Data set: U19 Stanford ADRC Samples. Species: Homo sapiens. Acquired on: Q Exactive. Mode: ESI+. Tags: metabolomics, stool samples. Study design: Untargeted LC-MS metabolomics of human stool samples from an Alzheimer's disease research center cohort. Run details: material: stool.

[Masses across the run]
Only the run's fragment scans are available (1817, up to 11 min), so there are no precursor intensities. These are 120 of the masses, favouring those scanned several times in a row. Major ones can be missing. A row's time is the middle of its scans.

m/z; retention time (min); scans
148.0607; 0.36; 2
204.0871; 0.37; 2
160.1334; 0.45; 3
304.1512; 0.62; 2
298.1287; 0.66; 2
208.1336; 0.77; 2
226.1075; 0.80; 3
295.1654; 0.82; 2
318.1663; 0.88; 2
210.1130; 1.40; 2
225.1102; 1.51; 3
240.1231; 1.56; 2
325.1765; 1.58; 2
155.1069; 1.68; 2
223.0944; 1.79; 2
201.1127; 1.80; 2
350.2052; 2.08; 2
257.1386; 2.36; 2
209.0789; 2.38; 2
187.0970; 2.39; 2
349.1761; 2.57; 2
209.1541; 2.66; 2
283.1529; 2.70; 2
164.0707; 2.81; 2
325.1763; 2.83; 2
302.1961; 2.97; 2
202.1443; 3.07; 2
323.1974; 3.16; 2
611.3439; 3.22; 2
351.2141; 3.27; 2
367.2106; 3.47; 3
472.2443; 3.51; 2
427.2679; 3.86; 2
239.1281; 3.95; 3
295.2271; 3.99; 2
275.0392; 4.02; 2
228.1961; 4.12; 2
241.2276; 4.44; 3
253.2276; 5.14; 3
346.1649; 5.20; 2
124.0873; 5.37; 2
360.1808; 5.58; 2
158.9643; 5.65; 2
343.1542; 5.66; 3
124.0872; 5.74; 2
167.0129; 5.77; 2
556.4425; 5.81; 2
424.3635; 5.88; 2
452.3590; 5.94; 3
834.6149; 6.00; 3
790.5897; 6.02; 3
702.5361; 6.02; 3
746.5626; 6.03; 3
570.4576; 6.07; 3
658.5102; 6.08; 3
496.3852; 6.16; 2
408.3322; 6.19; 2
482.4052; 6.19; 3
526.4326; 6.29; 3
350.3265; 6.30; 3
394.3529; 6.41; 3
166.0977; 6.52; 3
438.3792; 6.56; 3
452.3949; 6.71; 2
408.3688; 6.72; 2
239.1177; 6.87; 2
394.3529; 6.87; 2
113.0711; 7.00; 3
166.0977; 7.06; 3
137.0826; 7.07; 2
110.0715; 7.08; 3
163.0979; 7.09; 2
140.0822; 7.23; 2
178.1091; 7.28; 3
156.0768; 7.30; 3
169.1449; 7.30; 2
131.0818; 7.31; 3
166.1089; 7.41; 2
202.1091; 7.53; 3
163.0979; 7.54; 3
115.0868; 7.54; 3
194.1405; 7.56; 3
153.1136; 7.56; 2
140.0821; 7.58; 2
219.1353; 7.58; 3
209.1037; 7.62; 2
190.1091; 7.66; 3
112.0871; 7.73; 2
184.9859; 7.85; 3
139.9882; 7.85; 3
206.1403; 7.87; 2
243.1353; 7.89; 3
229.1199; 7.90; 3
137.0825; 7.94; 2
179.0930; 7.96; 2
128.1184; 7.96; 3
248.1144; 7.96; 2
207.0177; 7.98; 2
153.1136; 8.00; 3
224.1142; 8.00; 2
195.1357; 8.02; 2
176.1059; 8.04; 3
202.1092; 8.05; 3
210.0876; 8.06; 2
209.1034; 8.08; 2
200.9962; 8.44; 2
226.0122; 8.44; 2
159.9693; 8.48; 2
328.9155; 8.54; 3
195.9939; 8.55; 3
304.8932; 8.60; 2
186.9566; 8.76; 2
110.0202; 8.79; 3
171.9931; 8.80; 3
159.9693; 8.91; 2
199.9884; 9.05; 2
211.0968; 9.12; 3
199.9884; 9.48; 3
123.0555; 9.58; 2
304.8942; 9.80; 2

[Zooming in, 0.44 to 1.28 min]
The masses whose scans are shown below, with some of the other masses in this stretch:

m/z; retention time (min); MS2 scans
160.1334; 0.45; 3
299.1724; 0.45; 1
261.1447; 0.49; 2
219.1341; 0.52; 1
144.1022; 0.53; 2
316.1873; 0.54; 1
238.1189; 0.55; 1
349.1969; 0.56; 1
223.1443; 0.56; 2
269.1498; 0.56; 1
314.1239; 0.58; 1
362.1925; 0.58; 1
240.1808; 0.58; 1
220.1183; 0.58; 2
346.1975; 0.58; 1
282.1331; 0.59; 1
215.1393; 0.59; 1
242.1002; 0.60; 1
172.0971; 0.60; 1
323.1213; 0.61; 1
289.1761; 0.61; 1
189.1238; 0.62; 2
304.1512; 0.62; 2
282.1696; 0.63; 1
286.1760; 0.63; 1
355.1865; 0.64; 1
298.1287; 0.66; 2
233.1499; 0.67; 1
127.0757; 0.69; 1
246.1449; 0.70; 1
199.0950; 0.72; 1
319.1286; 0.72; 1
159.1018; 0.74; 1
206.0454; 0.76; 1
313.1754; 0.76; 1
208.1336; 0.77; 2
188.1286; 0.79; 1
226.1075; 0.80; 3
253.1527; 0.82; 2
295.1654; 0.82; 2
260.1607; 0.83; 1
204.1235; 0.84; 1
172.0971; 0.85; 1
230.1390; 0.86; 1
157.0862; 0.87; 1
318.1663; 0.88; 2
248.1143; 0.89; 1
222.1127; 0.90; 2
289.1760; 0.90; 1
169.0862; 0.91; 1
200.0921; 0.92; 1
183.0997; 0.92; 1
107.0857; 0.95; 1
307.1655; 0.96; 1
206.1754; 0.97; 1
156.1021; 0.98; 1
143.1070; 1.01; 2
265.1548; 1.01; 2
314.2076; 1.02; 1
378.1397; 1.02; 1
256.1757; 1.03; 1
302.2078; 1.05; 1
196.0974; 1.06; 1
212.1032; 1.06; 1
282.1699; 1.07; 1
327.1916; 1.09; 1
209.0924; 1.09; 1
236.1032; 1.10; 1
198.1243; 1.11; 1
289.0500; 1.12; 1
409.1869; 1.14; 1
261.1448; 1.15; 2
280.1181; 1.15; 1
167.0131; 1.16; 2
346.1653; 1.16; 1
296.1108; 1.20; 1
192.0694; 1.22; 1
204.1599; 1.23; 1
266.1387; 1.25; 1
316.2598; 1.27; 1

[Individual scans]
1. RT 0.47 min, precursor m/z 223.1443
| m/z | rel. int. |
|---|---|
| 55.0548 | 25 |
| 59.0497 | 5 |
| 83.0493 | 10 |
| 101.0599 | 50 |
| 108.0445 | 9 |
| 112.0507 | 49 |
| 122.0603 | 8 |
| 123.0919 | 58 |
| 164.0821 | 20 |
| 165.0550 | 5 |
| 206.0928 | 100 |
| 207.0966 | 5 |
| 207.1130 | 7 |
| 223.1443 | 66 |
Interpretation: The ion is C12H19N2O2+.

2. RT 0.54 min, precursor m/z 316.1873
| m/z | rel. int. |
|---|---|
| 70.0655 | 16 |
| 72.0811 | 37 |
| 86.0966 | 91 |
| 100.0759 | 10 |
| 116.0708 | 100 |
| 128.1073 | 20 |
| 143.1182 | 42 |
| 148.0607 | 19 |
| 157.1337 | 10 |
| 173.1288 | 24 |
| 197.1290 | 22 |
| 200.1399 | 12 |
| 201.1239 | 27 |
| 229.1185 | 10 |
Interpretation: Best ion formula, uncertain: C14H26N3O5+. This ion alone may not settle the call. (p = 0.84).
Peaks:
- 70.0655 C4H8N+
- 72.0811 C4H10N+
- 86.0966 C5H12N+
- 100.0759 C5H10NO+
- 116.0708 C5H10NO2+
- 128.1073 C7H14NO+
- 143.1182 C7H15N2O+
- 148.0607 C5H10NO4+
- 157.1337 C8H17N2O+
- 173.1288 C8H17N2O2+
- 197.1290 C10H17N2O2+
- 200.1399 C9H18N3O2+
- 201.1239 C9H17N2O3+
- 229.1185 C10H17N2O4+

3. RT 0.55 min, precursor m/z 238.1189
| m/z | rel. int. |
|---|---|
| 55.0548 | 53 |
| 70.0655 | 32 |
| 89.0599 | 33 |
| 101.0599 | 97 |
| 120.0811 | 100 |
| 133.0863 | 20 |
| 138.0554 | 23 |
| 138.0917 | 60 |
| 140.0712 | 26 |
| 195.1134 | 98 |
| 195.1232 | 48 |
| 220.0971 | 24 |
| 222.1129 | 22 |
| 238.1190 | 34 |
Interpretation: C11H16N3O3+; most likely C11H15N3O3 as [M+H]+. No structure assigned. (p = 0.81).
Peaks:
- 55.0548 C4H7+
- 70.0655 C4H8N+
- 101.0599 C5H9O2+
- 120.0811 C8H10N+
- 138.0554 C7H8NO2+
- 138.0917 C8H12NO+
- 140.0712 C7H10NO2+
- 195.1134 C10H15N2O2+
- 238.1190 C11H16N3O3+ precursor

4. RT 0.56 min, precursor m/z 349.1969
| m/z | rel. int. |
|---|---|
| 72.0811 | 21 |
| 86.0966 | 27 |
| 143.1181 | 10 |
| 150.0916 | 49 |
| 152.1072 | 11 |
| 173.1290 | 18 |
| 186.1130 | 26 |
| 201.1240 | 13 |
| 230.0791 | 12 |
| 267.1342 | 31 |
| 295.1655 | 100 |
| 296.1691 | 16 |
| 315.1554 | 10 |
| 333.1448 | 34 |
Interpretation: C15H29N2O7+; most likely C15H28N2O7 as [M+H]+. No structure assigned. (p = 0.90).
Peaks:
- 72.0811 C4H10N+
- 86.0966 C5H12N+
- 143.1181 C7H15N2O+
- 150.0916 C9H12NO+
- 152.1072 C9H14NO+
- 173.1290 C8H17N2O2+
- 186.1130 C9H16NO3+
- 201.1240 C9H17N2O3+
- 230.0791 C10H14O6+•
- 267.1342 C13H19N2O4+
- 295.1655 C15H23N2O4+
- 315.1554 C14H23N2O6+

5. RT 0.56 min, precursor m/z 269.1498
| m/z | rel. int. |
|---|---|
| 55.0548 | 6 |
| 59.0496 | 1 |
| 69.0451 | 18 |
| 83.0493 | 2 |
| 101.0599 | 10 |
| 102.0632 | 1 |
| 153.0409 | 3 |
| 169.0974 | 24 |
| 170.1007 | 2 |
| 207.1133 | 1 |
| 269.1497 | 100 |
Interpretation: Best ion formula, uncertain: C13H21N2O4+. (p = 0.69).
Ranked candidates for C13H21N2O4 [M]+:
- O=C(O)CCCCn1cc[n+](CCCCC(=O)O)c1 (in silico) (17%)
- not listed (83%)
Peaks:
- 55.0548 C4H7+
- 69.0451 C3H5N2+
- 83.0493 C5H7O+
- 101.0599 C5H9O2+
- 169.0974 C8H13N2O2+
- 269.1497 C13H21N2O4+ precursor

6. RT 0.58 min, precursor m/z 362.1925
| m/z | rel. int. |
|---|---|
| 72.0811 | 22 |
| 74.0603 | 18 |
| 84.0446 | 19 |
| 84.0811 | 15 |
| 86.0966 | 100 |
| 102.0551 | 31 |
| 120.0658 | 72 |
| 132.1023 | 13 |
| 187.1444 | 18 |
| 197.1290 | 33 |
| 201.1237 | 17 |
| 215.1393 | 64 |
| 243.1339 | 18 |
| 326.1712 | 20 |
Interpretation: C15H28N3O7+; most likely C15H27N3O7 as [M+H]+. No structure assigned. (p = 0.96). Class: Polypeptides.
Ranked candidates for C15H27N3O7 [M+H]+:
- Leu-Glu-Thr, CC(C)CC(N)C(=O)NC(CCC(=O)O)C(=O)NC(C(=O)O)C(C)O (9%)
- Ile-Glu-Thr, CCC(C)C(N)C(=O)NC(CCC(=O)O)C(=O)NC(C(=O)O)C(C)O (5%)
- Leu-Thr-Glu, CC(C)CC(N)C(=O)NC(C(=O)NC(CCC(=O)O)C(=O)O)C(C)O (4%)
- not listed (82%)
Peaks:
- 72.0811 C4H10N+
- 74.0603 C3H8NO+
- 84.0446 C4H6NO+
- 84.0811 C5H10N+
- 86.0966 C5H12N+
- 102.0551 C4H8NO2+
- 120.0658 C4H10NO3+
- 132.1023 C6H14NO2+
- 187.1444 C9H19N2O2+
- 197.1290 C10H17N2O2+
- 201.1237 C9H17N2O3+
- 215.1393 C10H19N2O3+
- 243.1339 C11H19N2O4+
- 326.1712 C15H24N3O5+

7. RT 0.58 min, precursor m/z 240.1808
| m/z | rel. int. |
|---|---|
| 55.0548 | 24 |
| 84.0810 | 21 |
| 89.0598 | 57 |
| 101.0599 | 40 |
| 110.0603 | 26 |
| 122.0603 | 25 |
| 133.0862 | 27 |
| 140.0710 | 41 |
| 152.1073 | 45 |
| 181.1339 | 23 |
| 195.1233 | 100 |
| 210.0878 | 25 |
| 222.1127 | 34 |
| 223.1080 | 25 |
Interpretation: The ion is C10H26NO5+. A better scan would help confirm this. (p = 0.97).
Peaks:
- 55.0548 C4H7+
- 89.0598 C4H9O2+
- 101.0599 C5H9O2+
- 152.1073 C9H14NO+
- 195.1233 C8H19O5+

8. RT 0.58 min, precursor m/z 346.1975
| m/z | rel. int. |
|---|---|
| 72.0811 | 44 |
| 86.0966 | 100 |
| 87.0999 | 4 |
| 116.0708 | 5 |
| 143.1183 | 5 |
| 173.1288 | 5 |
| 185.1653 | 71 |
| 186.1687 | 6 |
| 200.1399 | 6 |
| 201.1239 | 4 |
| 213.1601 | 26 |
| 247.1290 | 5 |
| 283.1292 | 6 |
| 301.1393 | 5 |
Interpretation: C15H28N3O6+; most likely C15H27N3O6 as [M+H]+. No structure assigned. (p = 0.96). Class: Polypeptides.
Ranked candidates for C15H27N3O6 [M+H]+:
- Val-Leu-Asp, CC(C)CC(NC(=O)C(N)C(C)C)C(=O)NC(CC(=O)O)C(=O)O (11%)
- Val-Ile-Asp, CCC(C)C(NC(=O)C(N)C(C)C)C(=O)NC(CC(=O)O)C(=O)O (5%)
- Leu-Val-Asp, CC(C)CC(N)C(=O)NC(C(=O)NC(CC(=O)O)C(=O)O)C(C)C (3%)
- not listed (81%)
Peaks:
- 72.0811 C4H10N+
- 86.0966 C5H12N+
- 116.0708 C5H10NO2+
- 143.1183 C7H15N2O+
- 173.1288 C8H17N2O2+
- 185.1653 C10H21N2O+
- 200.1399 C9H18N3O2+
- 213.1601 C11H21N2O2+
- 247.1290 C10H19N2O5+
- 283.1292 C13H19N2O5+
- 301.1393 C13H21N2O6+

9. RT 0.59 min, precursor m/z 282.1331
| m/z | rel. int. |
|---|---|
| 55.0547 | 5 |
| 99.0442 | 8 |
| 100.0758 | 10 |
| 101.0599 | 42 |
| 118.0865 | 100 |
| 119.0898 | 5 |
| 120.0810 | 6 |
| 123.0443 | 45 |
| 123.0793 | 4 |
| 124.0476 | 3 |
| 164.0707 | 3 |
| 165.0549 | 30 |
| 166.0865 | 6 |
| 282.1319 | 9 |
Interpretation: Best ion formula, uncertain: C14H20NO5+. (p = 0.68).
Ranked candidates for C14H19NO5 [M+H]+:
- CC(C)C(NC(=O)CCc1ccc(O)c(O)c1)C(=O)O (in silico) (11%)
- not listed (89%)
Peaks:
- 55.0547 C4H7+
- 99.0442 C5H7O2+
- 100.0758 C5H10NO+
- 101.0599 C5H9O2+
- 118.0865 C5H12NO2+
- 120.0810 C8H10N+
- 123.0443 C7H7O2+
- 165.0549 C9H9O3+
- 166.0865 C9H12NO2+
- 282.1319 C14H20NO5+ precursor

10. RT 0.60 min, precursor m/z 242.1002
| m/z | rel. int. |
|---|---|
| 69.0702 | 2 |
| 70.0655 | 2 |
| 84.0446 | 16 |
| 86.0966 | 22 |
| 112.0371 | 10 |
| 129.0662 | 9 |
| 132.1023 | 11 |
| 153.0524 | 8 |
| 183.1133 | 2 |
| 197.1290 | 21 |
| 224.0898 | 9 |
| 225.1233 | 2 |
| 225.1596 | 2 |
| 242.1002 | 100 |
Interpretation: Tentatively pantothenic acid, CC(C)(CO)C(O)C(=O)NCCC(=O)O (C9H17NO5, [M+Na]+). (p = 0.60).
Ranked candidates for C9H17NO5 [M+Na]+:
- pantothenic acid, CC(C)(CO)C(O)C(=O)NCCC(=O)O (60%)
- not listed (40%)
Peaks:
- 69.0702 C5H9+
- 70.0655 C4H8N+
- 84.0446 C4H6NO+
- 86.0966 C5H12N+
- 112.0371 C3H7NNaO2+
- 132.1023 C6H14NO2+
- 153.0524 C6H10NaO3+
- 224.0898 C9H15NNaO4+
- 242.1002 C9H17NNaO5+ precursor

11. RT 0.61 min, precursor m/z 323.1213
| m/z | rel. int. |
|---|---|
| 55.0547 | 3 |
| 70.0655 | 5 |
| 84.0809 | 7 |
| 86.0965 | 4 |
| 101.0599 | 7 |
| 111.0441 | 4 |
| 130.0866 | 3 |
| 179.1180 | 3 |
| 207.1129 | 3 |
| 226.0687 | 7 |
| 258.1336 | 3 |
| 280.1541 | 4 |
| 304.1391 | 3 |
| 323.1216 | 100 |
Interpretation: Low-mass fragments fit 130.0866 C6H12NO2+, 111.0441 C6H7O2+, 101.0599 C5H9O2+, 86.0965 C5H12N+, 84.0809 C5H10N+, 70.0655 C4H8N+, 55.0547 C4H7+.

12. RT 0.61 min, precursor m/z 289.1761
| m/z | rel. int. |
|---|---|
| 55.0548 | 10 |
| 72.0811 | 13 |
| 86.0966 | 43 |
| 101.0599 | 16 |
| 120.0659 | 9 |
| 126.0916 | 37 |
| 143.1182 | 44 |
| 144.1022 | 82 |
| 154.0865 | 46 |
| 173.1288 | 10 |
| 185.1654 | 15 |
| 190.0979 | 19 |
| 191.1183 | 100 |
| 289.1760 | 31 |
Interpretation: C13H25N2O5+; most likely C13H24N2O5 as [M+H]+. No structure assigned. (p = 0.90). Class: Carboxylic acids and derivatives. A better scan would help confirm this.
Peaks:
- 55.0548 C4H7+
- 72.0811 C4H10N+
- 86.0966 C5H12N+
- 101.0599 C5H9O2+
- 120.0659 C4H10NO3+
- 126.0916 C7H12NO+
- 143.1182 C7H15N2O+
- 144.1022 C7H14NO2+
- 154.0865 C8H12NO2+
- 173.1288 C8H17N2O2+
- 185.1654 C10H21N2O+
- 191.1183 C11H15N2O+
- 289.1760 C13H25N2O5+ precursor

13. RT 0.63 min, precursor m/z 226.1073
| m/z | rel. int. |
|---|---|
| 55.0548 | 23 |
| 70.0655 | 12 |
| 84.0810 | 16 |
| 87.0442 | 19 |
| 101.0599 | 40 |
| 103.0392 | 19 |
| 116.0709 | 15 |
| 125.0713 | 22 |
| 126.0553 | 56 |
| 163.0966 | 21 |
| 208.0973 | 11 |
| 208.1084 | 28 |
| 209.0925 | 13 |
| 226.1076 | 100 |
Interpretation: Best ion formula, uncertain: C11H16NO4+. (p = 0.79).
Peaks:
- 55.0548 C4H7+
- 70.0655 C4H8N+
- 84.0810 C5H10N+
- 87.0442 C4H7O2+
- 101.0599 C5H9O2+
- 103.0392 C4H7O3+
- 116.0709 C5H10NO2+
- 126.0553 C6H8NO2+
- 208.0973 C11H14NO3+
- 226.1076 C11H16NO4+ precursor

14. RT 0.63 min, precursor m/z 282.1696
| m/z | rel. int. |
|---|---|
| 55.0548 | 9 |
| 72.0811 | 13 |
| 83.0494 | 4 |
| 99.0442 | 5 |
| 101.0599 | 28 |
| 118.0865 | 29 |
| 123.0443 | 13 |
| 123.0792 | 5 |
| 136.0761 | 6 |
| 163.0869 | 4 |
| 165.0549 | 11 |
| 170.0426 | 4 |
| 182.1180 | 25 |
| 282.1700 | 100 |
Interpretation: Low-mass fragments fit 136.0761 C8H10NO+, 123.0443 C7H7O2+, 118.0865 C5H12NO2+, 101.0599 C5H9O2+, 99.0442 C5H7O2+, 83.0494 C5H7O+, 72.0811 C4H10N+, 55.0548 C4H7+. Ranked ion formulas (unconfirmed): C15H24NO4+ 0.16.

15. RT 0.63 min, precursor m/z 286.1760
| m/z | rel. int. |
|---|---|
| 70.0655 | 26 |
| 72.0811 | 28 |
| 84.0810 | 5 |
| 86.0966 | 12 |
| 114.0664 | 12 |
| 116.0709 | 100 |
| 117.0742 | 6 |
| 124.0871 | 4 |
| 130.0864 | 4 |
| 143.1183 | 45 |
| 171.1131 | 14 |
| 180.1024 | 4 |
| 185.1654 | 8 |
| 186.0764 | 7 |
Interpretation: [M+H]+ of C13H23N3O4; a weak lead is Ala-Val-Pro, CC(N)C(=O)NC(C(=O)N1CCCC1C(=O)O)C(C)C or something close to it. (p = 0.52). Class: Carboxylic acids and derivatives.
Ranked candidates for C13H23N3O4 [M+H]+:
- Ala-Val-Pro, CC(N)C(=O)NC(C(=O)N1CCCC1C(=O)O)C(C)C (31%)
- Val-Ala-Pro, CC(NC(=O)C(N)C(C)C)C(=O)N1CCCC1C(=O)O (4%)
- CC(C)CC(N)C(=O)NCC(=O)N1CCCC1C(=O)O (4%)
- not listed (61%)
Peaks:
- 70.0655 C4H8N+
- 72.0811 C4H10N+
- 84.0810 C5H10N+
- 86.0966 C5H12N+
- 114.0664 C4H8N3O+
- 116.0709 C5H10NO2+
- 124.0871 C6H10N3+
- 143.1183 C7H15N2O+
- 171.1131 C8H15N2O2+
- 180.1024 C10H14NO2+
- 185.1654 C10H21N2O+
- 186.0764 C8H12NO4+

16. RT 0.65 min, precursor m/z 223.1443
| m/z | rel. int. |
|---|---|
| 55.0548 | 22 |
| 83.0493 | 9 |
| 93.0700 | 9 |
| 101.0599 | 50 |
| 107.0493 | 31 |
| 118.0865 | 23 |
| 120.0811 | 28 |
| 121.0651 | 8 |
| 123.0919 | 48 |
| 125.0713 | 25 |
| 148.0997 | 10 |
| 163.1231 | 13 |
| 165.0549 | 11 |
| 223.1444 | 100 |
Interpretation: Best ion formula, uncertain: C12H19N2O2+. (p = 0.87).
Peaks:
- 55.0548 C4H7+
- 83.0493 C5H7O+
- 93.0700 C7H9+
- 101.0599 C5H9O2+
- 107.0493 C7H7O+
- 118.0865 C5H12NO2+
- 120.0811 C8H10N+
- 121.0651 C8H9O+
- 123.0919 C7H11N2+
- 125.0713 C6H9N2O+
- 148.0997 C9H12N2+•
- 163.1231 C10H15N2+
- 223.1444 C12H19N2O2+ precursor

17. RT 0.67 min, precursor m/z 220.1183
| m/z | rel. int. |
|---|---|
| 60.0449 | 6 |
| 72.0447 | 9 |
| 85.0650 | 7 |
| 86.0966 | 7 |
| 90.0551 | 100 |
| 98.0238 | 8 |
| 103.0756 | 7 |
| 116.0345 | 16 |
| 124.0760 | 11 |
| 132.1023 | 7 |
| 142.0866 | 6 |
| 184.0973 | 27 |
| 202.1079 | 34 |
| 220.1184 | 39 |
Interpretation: Comes out with scan 10, and the two masses fit one molecule, C9H17NO5, as [M+Na]+ there and [M+H]+ here. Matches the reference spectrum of pantothenic acid. Formula C9H17NO5, ion [M+H]+, structure CC(C)(CO)C(O)C(=O)NCCC(=O)O. Isomers are not excluded.
Peaks:
- 72.0447 C3H6NO+
- 85.0650 C5H9O+
- 86.0966 C5H12N+
- 90.0551 C3H8NO2+
- 98.0238 C4H4NO2+
- 103.0756 C5H11O2+ from *C(O)C(C)(C)CO
- 116.0345 C4H6NO3+ from *C(=O)NCCC(=O)O
- 124.0760 C7H10NO+
- 142.0866 C7H12NO2+
- 184.0973 C9H14NO3+
- 202.1079 C9H16NO4+
- 220.1184 C9H18NO5+ precursor

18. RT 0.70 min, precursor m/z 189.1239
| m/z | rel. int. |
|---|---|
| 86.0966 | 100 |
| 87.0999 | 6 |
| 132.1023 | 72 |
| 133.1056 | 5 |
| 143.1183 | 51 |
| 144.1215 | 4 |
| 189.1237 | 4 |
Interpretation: The ion is C8H17N2O3+. (p = 1.00).
Peaks:
- 86.0966 C5H12N+
- 132.1023 C6H14NO2+
- 143.1183 C7H15N2O+
- 189.1237 C8H17N2O3+ precursor

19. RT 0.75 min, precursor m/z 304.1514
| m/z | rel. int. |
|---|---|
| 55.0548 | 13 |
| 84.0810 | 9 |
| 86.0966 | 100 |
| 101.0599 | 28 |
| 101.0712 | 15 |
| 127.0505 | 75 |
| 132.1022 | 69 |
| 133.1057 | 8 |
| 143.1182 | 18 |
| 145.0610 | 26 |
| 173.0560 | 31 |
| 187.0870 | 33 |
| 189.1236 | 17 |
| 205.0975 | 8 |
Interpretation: C12H22N3O6+; most likely C12H21N3O6 as [M+H]+. No structure assigned. (p = 0.97).
Ranked candidates for C12H21N3O6 [M+H]+:
- Gly-Asp-Leu, CC(C)CC(NC(=O)C(CC(=O)O)NC(=O)CN)C(=O)O (10%)
- not listed (90%)
Peaks:
- 55.0548 C4H7+
- 84.0810 C5H10N+
- 86.0966 C5H12N+
- 101.0599 C5H9O2+
- 101.0712 C4H9N2O+
- 127.0505 C5H7N2O2+
- 132.1022 C6H14NO2+
- 143.1182 C7H15N2O+
- 145.0610 C5H9N2O3+
- 173.0560 C6H9N2O4+
- 187.0870 C11H11N2O+
- 189.1236 C8H17N2O3+
- 205.0975 C11H13N2O2+

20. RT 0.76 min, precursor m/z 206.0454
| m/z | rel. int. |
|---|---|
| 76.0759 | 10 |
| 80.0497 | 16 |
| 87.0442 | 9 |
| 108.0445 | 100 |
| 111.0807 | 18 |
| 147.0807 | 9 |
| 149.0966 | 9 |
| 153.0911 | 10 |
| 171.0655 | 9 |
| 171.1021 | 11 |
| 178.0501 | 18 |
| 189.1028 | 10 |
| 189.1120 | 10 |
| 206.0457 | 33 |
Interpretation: The ion is C10H8NO4+. A better scan would help confirm this. (p = 0.96).
Peaks:
- 108.0445 C6H6NO+
- 178.0501 C9H8NO3+
- 206.0457 C10H8NO4+ precursor

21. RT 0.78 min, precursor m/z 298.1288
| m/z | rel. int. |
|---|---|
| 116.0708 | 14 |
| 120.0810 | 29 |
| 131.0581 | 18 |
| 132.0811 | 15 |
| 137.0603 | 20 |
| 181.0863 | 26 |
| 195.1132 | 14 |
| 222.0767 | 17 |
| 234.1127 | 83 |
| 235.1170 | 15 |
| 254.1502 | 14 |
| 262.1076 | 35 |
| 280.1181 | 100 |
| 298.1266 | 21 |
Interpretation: C14H20NO6+; most likely C14H19NO6 as [M+H]+. No structure assigned. (p = 0.96).
Peaks:
- 116.0708 C5H10NO2+
- 120.0810 C8H10N+
- 132.0811 C9H10N+
- 137.0603 C8H9O2+
- 181.0863 C10H13O3+
- 222.0767 C11H12NO4+
- 234.1127 C13H16NO3+
- 262.1076 C14H16NO4+
- 280.1181 C14H18NO5+
- 298.1266 C14H20NO6+ precursor

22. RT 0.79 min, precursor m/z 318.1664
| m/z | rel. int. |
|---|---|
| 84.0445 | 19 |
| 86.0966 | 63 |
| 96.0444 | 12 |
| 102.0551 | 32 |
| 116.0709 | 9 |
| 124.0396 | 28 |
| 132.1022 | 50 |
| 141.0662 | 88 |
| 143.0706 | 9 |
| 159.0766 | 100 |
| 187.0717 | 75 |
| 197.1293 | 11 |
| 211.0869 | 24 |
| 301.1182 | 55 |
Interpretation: C13H24N3O6+; most likely C13H23N3O6 as [M+H]+. No structure assigned. (p = 0.98). Class: Carboxylic acids and derivatives.
Ranked candidates for C13H23N3O6 [M+H]+:
- Gly-Glu-Ile, CCC(C)C(NC(=O)C(CCC(=O)O)NC(=O)CN)C(=O)O (10%)
- Gly-Glu-Leu, CC(C)CC(NC(=O)C(CCC(=O)O)NC(=O)CN)C(=O)O (9%)
- not listed (81%)
Peaks:
- 84.0445 C4H6NO+
- 86.0966 C5H12N+
- 96.0444 C5H6NO+
- 102.0551 C4H8NO2+
- 116.0709 C5H10NO2+
- 124.0396 C6H6NO2+
- 132.1022 C6H14NO2+
- 141.0662 C6H9N2O2+
- 159.0766 C6H11N2O3+
- 187.0717 C7H11N2O4+
- 197.1293 C10H17N2O2+

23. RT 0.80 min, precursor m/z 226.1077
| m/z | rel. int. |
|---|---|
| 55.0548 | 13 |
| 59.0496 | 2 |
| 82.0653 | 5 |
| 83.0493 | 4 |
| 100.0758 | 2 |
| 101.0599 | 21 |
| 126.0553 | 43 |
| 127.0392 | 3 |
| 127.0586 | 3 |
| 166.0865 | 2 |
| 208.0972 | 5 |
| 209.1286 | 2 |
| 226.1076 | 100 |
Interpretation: C11H16NO4+; most likely C11H15NO4 as [M+H]+. No structure assigned. (p = 0.95).
Ranked candidates for C11H15NO4 [M+H]+:
- 5-(3-hydroxy-2-methyl-4-oxo-1-pyridinyl)pentanoic acid, Cc1c(O)c(=O)ccn1CCCCC(=O)O (17%)
- Cc1cc(O)cc(=O)n1CCCCC(=O)O (in silico) (6%)
- not listed (77%)
Peaks:
- 55.0548 C4H7+
- 59.0496 C3H7O+
- 82.0653 C5H8N+
- 83.0493 C5H7O+
- 101.0599 C5H9O2+
- 126.0553 C6H8NO2+
- 127.0392 C6H7O3+
- 166.0865 C9H12NO2+
- 208.0972 C11H14NO3+
- 226.1076 C11H16NO4+ precursor

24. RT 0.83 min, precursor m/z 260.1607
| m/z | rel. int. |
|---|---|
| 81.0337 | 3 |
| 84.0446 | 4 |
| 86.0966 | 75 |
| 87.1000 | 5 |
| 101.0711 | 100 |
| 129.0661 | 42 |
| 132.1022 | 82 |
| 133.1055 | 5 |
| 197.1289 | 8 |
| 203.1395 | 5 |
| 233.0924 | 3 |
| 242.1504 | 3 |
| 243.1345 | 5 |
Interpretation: C11H22N3O4+; most likely C11H21N3O4 as [M+H]+. No structure assigned. (p = 0.99). Class: Carboxylic acids and derivatives.
Peaks:
- 84.0446 C4H6NO+
- 86.0966 C5H12N+
- 101.0711 C4H9N2O+
- 129.0661 C5H9N2O2+
- 132.1022 C6H14NO2+
- 197.1289 C10H17N2O2+
- 203.1395 C9H19N2O3+
- 243.1345 C11H19N2O4+

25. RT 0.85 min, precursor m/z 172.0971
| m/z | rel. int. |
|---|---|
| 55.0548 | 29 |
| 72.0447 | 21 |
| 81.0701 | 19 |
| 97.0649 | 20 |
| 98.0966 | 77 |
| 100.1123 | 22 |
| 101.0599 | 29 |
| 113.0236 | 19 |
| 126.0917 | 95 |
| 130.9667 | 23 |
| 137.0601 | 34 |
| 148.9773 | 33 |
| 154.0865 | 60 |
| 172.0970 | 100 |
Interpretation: The ion is C8H14NO3+. (p = 0.99).
Peaks:
- 55.0548 C4H7+
- 72.0447 C3H6NO+
- 81.0701 C6H9+
- 97.0649 C6H9O+
- 98.0966 C6H12N+
- 100.1123 C6H14N+
- 101.0599 C5H9O2+
- 113.0236 C5H5O3+
- 126.0917 C7H12NO+
- 137.0601 C8H9O2+
- 154.0865 C8H12NO2+
- 172.0970 C8H14NO3+ precursor

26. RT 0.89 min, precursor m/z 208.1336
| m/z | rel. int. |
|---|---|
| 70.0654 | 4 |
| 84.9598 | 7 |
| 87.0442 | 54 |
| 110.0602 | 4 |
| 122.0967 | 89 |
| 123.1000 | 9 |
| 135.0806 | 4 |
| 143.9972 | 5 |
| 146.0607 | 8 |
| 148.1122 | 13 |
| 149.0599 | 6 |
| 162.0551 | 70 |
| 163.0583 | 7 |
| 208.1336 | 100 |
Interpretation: The ion is C12H18NO2+. (p = 0.98).
Ranked candidates for C12H18NO2 [M]+:
- 4-(2,4,6-trimethylpyridin-1-ium-1-yl)butanoic acid, Cc1cc(C)[n+](CCCC(=O)O)c(C)c1 (21%)
- not listed (79%)
Peaks:
- 70.0654 C4H8N+
- 87.0442 C4H7O2+
- 110.0602 C6H8NO+
- 122.0967 C8H12N+
- 135.0806 C9H11O+
- 146.0607 C9H8NO+
- 148.1122 C10H14N+
- 149.0599 C9H9O2+
- 208.1336 C12H18NO2+ precursor

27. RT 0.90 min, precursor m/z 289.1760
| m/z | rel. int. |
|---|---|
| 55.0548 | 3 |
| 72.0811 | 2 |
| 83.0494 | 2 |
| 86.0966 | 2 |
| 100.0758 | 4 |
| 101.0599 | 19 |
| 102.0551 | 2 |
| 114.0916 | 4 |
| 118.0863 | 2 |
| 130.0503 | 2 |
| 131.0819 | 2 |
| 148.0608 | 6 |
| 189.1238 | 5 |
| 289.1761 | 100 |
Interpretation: The ion is C13H25N2O5+. (p = 1.00).
Peaks:
- 55.0548 C4H7+
- 72.0811 C4H10N+
- 83.0494 C5H7O+
- 86.0966 C5H12N+
- 100.0758 C5H10NO+
- 101.0599 C5H9O2+
- 102.0551 C4H8NO2+
- 114.0916 C6H12NO+
- 118.0863 C5H12NO2+
- 130.0503 C5H8NO3+
- 131.0819 C5H11N2O2+
- 148.0608 C5H10NO4+
- 189.1238 C8H17N2O3+
- 289.1761 C13H25N2O5+ precursor

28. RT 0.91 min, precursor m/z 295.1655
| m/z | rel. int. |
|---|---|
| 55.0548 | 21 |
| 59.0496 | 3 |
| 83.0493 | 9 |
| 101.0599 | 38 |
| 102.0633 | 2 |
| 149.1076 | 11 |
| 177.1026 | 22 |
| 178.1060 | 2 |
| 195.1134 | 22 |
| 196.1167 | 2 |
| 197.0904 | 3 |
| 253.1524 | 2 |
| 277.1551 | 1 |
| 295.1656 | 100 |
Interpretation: The ion is C15H23N2O4+. (p = 0.95).
Peaks:
- 55.0548 C4H7+
- 59.0496 C3H7O+
- 83.0493 C5H7O+
- 101.0599 C5H9O2+
- 149.1076 C9H13N2+
- 177.1026 C10H13N2O+
- 195.1134 C10H15N2O2+
- 295.1656 C15H23N2O4+ precursor

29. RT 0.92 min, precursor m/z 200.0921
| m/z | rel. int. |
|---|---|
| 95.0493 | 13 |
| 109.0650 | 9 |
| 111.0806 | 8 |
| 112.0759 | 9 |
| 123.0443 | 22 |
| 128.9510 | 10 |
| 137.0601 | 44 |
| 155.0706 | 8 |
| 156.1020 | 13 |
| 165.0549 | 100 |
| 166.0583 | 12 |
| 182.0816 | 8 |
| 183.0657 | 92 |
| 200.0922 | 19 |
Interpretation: The ion is C9H14NO4+. (p = 0.95).
Peaks:
- 95.0493 C6H7O+
- 109.0650 C7H9O+
- 111.0806 C7H11O+
- 112.0759 C6H10NO+
- 123.0443 C7H7O2+
- 137.0601 C8H9O2+
- 155.0706 C8H11O3+
- 156.1020 C8H14NO2+
- 165.0549 C9H9O3+
- 182.0816 C9H12NO3+
- 183.0657 C9H11O4+
- 200.0922 C9H14NO4+ precursor

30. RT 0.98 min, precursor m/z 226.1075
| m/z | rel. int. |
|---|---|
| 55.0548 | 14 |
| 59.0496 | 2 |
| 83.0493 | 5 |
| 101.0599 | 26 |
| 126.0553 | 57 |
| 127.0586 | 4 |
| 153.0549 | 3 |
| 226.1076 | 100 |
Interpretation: Best ion formula, uncertain: C11H16NO4+. (p = 0.63).
Ranked candidates for C11H15NO4 [M+H]+:
- 5-(3-hydroxy-2-methyl-4-oxo-1-pyridinyl)pentanoic acid, Cc1c(O)c(=O)ccn1CCCCC(=O)O (35%)
- not listed (65%)
Peaks:
- 55.0548 C4H7+
- 83.0493 C5H7O+
- 101.0599 C5H9O2+
- 126.0553 C6H8NO2+
- 153.0549 C8H9O3+
- 226.1076 C11H16NO4+ precursor

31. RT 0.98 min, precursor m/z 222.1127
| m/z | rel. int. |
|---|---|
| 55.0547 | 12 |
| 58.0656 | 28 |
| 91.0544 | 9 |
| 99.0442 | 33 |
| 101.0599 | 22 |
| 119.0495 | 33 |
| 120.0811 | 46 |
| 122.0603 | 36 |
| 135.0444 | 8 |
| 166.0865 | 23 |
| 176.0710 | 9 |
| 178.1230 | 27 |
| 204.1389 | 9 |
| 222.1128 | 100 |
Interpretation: The ion is C12H16NO3+. (p = 1.00).
Peaks:
- 55.0547 C4H7+
- 58.0656 C3H8N+
- 91.0544 C7H7+
- 99.0442 C5H7O2+
- 101.0599 C5H9O2+
- 119.0495 C8H7O+
- 120.0811 C8H10N+
- 122.0603 C7H8NO+
- 135.0444 C8H7O2+
- 166.0865 C9H12NO2+
- 176.0710 C10H10NO2+
- 178.1230 C11H16NO+
- 222.1128 C12H16NO3+ precursor

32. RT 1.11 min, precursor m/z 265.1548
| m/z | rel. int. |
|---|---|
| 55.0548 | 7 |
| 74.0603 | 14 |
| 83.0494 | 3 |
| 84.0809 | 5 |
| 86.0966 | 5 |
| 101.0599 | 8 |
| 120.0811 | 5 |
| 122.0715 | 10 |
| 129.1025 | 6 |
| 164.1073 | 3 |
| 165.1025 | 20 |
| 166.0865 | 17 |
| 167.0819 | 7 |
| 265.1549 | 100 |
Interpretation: The ion is C14H21N2O3+. (p = 0.99).
Peaks:
- 55.0548 C4H7+
- 74.0603 C3H8NO+
- 83.0494 C5H7O+
- 84.0809 C5H10N+
- 86.0966 C5H12N+
- 101.0599 C5H9O2+
- 120.0811 C8H10N+
- 129.1025 C6H13N2O+
- 164.1073 C10H14NO+
- 165.1025 C9H13N2O+
- 166.0865 C9H12NO2+
- 167.0819 C8H11N2O2+
- 265.1549 C14H21N2O3+ precursor

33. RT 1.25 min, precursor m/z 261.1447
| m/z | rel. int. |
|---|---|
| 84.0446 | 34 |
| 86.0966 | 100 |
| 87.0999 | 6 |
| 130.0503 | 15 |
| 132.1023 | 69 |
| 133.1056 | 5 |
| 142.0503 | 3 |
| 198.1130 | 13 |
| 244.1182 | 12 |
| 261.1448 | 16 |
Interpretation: Level 2: gamma-Glutamylleucine | C11H20N2O5 | [M+H]+ | OC(=O)C(CC(C)C)NC(=O)CCC(N)C(=O)O Stereochemistry is not determined. Compound class: Carboxylic acids and derivatives.
Peaks:
- 84.0446 C4H6NO+
- 86.0966 C5H12N+
- 130.0503 C5H8NO3+
- 132.1023 C6H14NO2+
- 142.0503 C6H8NO3+
- 198.1130 C10H16NO3+
- 244.1182 C11H18NO5+
- 261.1448 C11H21N2O5+ precursor

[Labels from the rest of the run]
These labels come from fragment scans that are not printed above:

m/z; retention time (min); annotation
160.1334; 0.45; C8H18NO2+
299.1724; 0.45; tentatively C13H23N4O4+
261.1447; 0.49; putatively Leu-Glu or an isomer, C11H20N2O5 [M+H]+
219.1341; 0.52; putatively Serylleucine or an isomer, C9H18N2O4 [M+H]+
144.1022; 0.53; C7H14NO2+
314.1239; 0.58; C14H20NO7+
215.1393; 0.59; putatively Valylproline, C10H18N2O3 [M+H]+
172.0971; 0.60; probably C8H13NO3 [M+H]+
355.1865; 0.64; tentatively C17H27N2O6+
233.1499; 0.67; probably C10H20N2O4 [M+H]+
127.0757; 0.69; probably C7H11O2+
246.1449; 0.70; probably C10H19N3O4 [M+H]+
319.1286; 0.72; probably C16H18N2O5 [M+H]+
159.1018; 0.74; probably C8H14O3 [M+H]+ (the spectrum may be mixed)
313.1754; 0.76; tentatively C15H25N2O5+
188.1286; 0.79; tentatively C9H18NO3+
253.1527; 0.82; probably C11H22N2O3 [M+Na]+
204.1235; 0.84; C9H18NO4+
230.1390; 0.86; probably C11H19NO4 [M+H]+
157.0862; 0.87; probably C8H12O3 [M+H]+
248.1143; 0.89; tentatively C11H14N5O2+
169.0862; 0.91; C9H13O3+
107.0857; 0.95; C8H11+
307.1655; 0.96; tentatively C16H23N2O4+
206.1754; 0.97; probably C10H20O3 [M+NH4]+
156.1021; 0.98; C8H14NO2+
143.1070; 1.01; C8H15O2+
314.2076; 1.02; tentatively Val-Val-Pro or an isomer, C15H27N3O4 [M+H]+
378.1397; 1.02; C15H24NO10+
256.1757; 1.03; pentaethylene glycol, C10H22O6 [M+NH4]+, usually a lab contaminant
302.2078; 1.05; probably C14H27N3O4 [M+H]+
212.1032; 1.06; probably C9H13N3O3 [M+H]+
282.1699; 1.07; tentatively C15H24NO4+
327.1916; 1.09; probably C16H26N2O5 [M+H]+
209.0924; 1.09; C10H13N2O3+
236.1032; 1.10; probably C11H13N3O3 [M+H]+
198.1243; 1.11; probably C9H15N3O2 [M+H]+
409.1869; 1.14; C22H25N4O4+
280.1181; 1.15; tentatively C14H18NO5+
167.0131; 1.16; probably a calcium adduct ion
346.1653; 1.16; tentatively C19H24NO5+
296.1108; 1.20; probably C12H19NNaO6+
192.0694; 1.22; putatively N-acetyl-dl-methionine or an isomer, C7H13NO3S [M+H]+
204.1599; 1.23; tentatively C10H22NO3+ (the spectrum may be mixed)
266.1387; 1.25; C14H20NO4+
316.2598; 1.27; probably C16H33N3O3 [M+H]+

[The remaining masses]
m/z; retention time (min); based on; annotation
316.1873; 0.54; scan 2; tentatively C14H26N3O5+
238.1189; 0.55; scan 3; probably C11H15N3O3 [M+H]+
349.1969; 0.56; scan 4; probably C15H28N2O7 [M+H]+
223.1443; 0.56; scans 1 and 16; probably C12H19N2O2+
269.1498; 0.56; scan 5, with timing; probably [M+H-NH3]+ of the molecule that gives 286.1760 (tentatively Ala-Val-Pro or an isomer)
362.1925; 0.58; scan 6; probably C15H27N3O7 [M+H]+
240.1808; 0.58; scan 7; probably C10H26NO5+
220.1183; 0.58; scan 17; putatively pantothenic acid, C9H17NO5 [M+H]+
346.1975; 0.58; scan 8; probably C15H27N3O6 [M+H]+
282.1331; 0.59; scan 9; tentatively C14H20NO5+
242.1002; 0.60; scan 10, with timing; probably [M+Na]+ of the molecule that gives 220.1183 (putatively pantothenic acid)
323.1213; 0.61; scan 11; not assigned
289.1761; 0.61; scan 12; probably C13H24N2O5 [M+H]+
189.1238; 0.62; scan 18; C8H17N2O3+
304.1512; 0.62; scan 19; probably C12H21N3O6 [M+H]+
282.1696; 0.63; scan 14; not assigned
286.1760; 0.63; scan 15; tentatively Ala-Val-Pro or an isomer, C13H23N3O4 [M+H]+
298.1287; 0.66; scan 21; probably C14H19NO6 [M+H]+
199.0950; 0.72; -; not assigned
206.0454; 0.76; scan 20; probably C10H8NO4+
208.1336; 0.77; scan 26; C12H18NO2+
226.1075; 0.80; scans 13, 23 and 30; probably C11H15NO4 [M+H]+
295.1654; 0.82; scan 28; C15H23N2O4+
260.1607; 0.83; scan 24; probably C11H21N3O4 [M+H]+
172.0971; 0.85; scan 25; C8H14NO3+
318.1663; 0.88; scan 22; probably C13H23N3O6 [M+H]+
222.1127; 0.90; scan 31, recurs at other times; C12H16NO3+ (perhaps background, or a peak's tail)
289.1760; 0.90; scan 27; C13H25N2O5+
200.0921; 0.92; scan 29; C9H14NO4+
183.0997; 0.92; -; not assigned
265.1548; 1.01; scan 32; C14H21N2O3+
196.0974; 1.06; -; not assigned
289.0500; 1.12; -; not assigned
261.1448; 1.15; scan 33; putatively gamma-Glutamylleucine or an isomer, C11H20N2O5 [M+H]+

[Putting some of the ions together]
- At 0.58 min, 2 masses probably come from one molecule, putatively pantothenic acid (C9H17NO5): 220.1183 [M+H]+ and 242.1002 [M+Na]+.
- At 0.63 min, 2 masses probably come from one molecule, tentatively Ala-Val-Pro or an isomer (C13H23N3O4): 286.1760 [M+H]+ and 269.1498 [M+H-NH3]+.